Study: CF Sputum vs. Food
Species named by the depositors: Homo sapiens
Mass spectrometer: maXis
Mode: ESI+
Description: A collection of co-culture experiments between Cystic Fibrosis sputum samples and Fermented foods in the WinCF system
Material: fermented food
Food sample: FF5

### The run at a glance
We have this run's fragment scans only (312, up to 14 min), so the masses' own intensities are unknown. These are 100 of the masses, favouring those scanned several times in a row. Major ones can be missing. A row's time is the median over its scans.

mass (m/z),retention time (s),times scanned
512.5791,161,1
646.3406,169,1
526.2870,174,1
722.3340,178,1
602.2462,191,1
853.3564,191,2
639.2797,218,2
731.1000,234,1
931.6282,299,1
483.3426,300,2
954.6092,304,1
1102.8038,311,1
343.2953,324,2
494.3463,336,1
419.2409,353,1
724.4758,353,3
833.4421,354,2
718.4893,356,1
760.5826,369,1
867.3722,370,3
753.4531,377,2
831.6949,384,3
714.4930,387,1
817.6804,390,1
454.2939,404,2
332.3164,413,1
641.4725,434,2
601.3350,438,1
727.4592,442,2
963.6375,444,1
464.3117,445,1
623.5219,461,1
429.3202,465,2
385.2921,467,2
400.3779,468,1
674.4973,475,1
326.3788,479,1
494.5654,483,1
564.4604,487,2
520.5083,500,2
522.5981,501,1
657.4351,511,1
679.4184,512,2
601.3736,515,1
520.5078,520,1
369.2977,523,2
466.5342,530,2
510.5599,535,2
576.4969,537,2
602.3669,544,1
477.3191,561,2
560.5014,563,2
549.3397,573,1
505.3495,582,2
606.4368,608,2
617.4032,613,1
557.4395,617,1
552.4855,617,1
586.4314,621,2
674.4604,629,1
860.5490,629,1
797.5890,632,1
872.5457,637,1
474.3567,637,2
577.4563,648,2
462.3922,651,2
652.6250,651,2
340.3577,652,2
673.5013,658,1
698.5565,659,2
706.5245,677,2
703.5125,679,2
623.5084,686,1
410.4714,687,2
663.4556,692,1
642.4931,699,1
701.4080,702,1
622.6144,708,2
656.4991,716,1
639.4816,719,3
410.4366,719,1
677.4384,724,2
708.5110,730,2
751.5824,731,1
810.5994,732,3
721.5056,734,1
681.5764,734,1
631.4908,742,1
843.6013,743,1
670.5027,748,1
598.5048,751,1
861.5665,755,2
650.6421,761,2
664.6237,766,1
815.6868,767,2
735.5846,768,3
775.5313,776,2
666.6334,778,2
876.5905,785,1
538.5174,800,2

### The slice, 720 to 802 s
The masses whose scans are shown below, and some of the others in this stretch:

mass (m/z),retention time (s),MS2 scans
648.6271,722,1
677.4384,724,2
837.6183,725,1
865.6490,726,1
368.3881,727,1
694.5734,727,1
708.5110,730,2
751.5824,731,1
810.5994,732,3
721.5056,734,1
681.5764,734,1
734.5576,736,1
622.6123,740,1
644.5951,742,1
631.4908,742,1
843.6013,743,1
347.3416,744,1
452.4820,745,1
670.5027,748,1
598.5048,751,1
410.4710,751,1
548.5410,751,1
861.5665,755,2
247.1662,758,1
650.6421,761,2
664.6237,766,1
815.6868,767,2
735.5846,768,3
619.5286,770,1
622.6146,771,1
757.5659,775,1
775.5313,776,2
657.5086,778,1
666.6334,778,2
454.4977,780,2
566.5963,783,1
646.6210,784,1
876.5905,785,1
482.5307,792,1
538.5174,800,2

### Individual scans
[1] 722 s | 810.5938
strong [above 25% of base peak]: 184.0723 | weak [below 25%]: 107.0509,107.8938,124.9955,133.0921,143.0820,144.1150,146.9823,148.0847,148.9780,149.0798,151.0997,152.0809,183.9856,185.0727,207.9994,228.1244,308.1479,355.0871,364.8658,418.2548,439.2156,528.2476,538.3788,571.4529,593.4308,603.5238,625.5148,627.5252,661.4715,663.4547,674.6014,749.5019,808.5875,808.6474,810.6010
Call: Ion formula probably C44H86NNaO8P+. This ion alone may not settle the call.

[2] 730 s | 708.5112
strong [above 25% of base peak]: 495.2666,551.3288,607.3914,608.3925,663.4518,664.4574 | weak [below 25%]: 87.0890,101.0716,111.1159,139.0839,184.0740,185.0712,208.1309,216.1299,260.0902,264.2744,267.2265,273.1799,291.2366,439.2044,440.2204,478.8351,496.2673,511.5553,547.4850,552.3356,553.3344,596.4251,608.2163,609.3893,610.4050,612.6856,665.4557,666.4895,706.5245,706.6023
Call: Precursor loses C2H7N to 663.4518. Low-mass fragments fit 101.0716 C4H9N2O+.

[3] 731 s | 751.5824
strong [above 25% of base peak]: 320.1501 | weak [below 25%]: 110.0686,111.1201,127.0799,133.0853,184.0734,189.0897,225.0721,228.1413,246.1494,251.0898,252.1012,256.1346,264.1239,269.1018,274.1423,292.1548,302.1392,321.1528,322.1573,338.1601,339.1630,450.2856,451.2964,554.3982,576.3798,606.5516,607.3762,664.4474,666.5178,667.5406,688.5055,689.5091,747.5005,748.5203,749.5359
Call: Candidate ion formulas, none certain: C43H79N2O8+, score 0.24.

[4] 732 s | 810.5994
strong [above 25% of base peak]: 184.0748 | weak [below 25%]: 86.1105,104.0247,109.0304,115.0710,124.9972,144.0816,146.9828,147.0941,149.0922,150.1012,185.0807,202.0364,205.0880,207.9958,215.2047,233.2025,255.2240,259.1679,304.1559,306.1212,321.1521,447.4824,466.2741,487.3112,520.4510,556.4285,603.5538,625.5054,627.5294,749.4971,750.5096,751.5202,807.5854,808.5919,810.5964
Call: Ion formula C46H85NO8P+; adduct and structure open.

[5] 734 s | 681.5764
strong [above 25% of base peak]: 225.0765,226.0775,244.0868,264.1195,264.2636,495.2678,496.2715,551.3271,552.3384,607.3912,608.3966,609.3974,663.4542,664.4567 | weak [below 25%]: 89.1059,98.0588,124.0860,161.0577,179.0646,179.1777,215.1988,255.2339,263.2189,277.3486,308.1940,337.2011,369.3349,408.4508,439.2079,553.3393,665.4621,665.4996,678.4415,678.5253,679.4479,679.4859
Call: Ion formula probably C40H77N2O6+. The call may need more than this one scan. Much of the strong signal is not assigned to this ion.

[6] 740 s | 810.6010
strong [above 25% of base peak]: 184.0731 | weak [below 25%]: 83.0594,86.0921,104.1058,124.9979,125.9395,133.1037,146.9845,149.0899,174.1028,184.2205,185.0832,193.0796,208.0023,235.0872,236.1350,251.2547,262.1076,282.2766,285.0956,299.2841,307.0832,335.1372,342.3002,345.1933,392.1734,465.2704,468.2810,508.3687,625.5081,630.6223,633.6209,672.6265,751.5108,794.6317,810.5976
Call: Probably PC 38:4, C46H84NO8P, as [M+H]+.
Annotated peaks:
- 146.9845 = C4H4O4P+
- 184.0731 = C5H15NO4P+
- 262.1076 = C14H16NO4+
- 342.3002 = C20H40NO3+
- 633.6209 = C42H81O3+
- 810.5976 = precursor

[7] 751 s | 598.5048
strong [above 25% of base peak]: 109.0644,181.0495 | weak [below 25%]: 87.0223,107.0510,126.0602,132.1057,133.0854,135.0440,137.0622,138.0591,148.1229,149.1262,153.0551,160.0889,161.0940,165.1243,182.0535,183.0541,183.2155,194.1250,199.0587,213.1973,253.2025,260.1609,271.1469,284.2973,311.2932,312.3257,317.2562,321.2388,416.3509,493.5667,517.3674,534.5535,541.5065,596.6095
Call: Ion formula probably C35H68NO6+.
Annotated peaks:
- 109.0644 = C7H9O+
- 135.0440 = C8H7O2+
- 153.0551 = C8H9O3+
- 160.0889 = C11H12O+•
- 181.0495 = C9H9O4+
- 312.3257 = C20H42NO+

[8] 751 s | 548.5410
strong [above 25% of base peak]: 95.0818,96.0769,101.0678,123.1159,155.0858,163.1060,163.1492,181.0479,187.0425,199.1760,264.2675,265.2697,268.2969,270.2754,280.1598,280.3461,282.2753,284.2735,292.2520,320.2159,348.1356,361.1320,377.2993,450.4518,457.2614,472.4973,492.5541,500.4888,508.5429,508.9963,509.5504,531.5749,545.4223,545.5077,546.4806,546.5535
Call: Cer 18:1;O2/18:0, C36H71NO3, [M+H-H2O]+; ceramide by its class-specific fragments. Double-bond positions are not determined.
Annotated peaks:
- 163.1492 = C12H19+

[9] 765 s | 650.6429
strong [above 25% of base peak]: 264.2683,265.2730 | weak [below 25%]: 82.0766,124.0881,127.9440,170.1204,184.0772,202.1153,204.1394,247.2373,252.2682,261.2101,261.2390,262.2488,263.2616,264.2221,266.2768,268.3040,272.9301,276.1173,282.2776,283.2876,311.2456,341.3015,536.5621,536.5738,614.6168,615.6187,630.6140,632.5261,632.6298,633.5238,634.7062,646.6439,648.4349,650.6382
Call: Cer 18:1;O2/24:0, C42H83NO3, [M+H]+; ceramide by its class-specific fragments.
Annotated peaks:
- 252.2682 = C17H34N+
- 264.2683 = C18H34N+
- 650.6382 = precursor

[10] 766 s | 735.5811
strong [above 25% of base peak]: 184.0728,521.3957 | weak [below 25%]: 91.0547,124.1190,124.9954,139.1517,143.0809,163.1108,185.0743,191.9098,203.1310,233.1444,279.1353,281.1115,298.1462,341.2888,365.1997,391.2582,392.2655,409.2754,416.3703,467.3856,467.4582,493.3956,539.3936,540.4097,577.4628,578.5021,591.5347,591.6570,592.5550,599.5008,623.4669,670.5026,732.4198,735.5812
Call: A weak lead: SM 38:4;O2, C43H81N2O6P, [M+H-H2O]+.
Annotated peaks:
- 91.0547 = C7H7+
- 143.0809 = C6H11N2O2+
- 184.0728 = C5H15NO4P+
- 365.1997 = C19H30N2O3P+
- 467.4582 = C29H59N2O2+
- 735.5812 = precursor

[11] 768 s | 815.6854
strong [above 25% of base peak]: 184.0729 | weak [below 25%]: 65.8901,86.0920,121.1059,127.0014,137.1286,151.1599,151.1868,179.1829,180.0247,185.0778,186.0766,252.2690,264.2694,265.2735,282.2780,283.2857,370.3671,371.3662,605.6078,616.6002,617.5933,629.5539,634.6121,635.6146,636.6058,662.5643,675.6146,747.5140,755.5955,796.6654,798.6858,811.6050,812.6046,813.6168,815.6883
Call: A weak lead: SM 41:3;O2, C46H89N2O6P, [M+NH4]+. The selected precursor is its M+1 isotope peak.

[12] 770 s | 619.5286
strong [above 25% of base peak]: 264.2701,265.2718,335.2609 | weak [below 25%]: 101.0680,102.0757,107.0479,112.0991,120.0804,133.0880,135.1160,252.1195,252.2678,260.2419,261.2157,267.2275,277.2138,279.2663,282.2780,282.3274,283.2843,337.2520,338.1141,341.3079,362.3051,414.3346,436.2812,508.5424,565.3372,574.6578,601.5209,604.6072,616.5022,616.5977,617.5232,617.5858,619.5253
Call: Precursor loses H2O to 601.5209. Low-mass fragments fit 120.0804 C8H10N+.

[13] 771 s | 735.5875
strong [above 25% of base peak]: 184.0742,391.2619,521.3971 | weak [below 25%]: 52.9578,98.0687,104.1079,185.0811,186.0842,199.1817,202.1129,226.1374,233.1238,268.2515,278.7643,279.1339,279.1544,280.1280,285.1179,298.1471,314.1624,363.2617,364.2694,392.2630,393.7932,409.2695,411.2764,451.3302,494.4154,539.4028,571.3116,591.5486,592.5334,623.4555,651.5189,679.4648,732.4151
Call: Low-mass fragments fit 104.1079 C5H14NO+. Candidate ion formulas, none certain: C43H79N2O7+, score 0.23.

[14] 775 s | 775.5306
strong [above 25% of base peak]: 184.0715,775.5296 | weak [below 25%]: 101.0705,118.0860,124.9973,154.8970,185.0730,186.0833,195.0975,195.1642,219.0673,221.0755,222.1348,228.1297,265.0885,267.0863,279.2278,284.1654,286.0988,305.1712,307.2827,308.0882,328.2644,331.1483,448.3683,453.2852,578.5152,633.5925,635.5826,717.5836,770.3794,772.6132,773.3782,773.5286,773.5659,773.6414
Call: Low-mass fragments fit 118.0860 C5H12NO2+, 101.0705 C4H9N2O+.

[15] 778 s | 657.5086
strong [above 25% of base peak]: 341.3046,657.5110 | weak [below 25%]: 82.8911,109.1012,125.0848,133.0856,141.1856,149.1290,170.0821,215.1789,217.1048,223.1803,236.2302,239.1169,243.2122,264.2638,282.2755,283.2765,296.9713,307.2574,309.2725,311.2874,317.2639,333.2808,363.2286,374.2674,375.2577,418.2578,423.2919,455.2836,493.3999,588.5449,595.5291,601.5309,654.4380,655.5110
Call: Low-mass fragments fit 170.0821 C8H12NO3+, 149.1290 C6H17N2O2+, 109.1012 C8H13+.

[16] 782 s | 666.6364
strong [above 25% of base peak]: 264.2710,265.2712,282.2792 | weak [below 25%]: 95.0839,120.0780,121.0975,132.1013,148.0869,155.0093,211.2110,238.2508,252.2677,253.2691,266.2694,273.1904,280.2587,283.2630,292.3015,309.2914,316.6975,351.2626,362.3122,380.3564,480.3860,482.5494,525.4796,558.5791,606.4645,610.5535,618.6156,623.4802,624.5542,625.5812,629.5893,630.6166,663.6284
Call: Ion formula C42H84NO4+; adduct and structure open. A better scan would help confirm this.

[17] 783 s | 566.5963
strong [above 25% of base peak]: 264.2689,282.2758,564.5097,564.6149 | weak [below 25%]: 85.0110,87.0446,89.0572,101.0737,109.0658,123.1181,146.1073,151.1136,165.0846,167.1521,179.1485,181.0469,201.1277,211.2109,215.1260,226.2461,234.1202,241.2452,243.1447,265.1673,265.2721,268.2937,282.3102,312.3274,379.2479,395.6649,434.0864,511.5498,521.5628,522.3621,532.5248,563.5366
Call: Low-mass fragments fit 109.0658 C7H9O+, 87.0446 C4H7O2+.

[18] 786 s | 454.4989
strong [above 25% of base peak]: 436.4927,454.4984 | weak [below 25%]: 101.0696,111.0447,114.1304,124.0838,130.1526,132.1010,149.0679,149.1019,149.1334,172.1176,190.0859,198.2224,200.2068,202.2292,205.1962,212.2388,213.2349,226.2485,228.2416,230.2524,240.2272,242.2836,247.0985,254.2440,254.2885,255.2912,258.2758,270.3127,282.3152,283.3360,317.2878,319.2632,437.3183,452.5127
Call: Ion formula probably C30H64NO+. A better scan would help confirm this.

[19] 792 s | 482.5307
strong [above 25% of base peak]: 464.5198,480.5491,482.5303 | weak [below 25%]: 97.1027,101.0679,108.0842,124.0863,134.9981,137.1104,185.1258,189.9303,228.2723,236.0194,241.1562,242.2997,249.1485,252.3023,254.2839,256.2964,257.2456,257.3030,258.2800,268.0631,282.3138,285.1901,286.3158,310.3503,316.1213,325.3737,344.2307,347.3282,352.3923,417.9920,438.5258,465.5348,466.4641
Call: Ion formula probably C32H68NO+. A better scan would help confirm this. Much of the strong signal is not assigned to this ion.

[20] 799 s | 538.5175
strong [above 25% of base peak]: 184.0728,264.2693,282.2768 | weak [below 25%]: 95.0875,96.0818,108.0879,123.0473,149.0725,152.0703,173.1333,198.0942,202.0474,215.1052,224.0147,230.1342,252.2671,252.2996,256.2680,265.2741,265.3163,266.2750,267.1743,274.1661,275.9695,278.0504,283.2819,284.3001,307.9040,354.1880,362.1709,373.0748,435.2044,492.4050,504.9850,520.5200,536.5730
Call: Likely formula C34H67NO3 ([M+H]+, ion C34H68NO3+). Much of the strong signal is not assigned to this ion.

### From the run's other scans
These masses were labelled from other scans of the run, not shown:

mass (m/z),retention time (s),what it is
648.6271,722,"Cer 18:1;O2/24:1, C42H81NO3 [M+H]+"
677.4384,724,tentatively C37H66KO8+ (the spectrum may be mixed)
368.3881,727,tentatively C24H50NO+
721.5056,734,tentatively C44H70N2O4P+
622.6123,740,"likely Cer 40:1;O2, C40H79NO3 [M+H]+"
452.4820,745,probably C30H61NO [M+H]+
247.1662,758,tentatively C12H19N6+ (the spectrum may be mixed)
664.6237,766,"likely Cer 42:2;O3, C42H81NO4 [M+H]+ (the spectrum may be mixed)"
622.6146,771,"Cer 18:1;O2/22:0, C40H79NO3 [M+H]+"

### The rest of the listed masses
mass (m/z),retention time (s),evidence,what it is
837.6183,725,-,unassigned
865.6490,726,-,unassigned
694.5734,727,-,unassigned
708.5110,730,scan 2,unassigned
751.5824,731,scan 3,unassigned
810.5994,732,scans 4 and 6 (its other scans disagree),"likely PC 38:4, C46H84NO8P [M+H]+"
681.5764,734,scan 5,tentatively C40H77N2O6+ (the spectrum may be mixed)
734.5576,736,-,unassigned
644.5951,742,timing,probably [M+Na]+ of the molecule that gives 622.6123 (likely Cer 40:1;O2)
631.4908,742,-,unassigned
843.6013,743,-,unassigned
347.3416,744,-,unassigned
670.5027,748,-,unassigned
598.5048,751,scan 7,tentatively C35H68NO6+
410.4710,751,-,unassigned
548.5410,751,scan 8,"Cer 18:1;O2/18:0, C36H71NO3 [M+H-H2O]+"
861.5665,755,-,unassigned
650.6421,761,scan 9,"Cer 18:1;O2/24:0, C42H83NO3 [M+H]+"
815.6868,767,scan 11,perhaps an isotope peak of C46H93N3O6P+
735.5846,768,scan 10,"tentatively SM 38:4;O2, C43H81N2O6P [M+H-H2O]+"
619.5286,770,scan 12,unassigned
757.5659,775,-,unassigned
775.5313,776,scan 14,unassigned
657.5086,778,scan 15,unassigned
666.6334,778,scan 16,probably C42H84NO4+
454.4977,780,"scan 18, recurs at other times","tentatively C30H64NO+ (perhaps background, or a peak's tail)"
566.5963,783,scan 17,unassigned
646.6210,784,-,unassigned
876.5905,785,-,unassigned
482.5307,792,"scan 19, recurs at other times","tentatively C32H68NO+ (the spectrum may be mixed) (perhaps background, or a peak's tail)"
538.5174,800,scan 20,probably C34H67NO3 [M+H]+ (the spectrum may be mixed)

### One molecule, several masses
- At 740 s, 2 masses probably come from one molecule, likely Cer 40:1;O2 (C40H79NO3): 622.6123 [M+H]+ and 644.5951 [M+Na]+.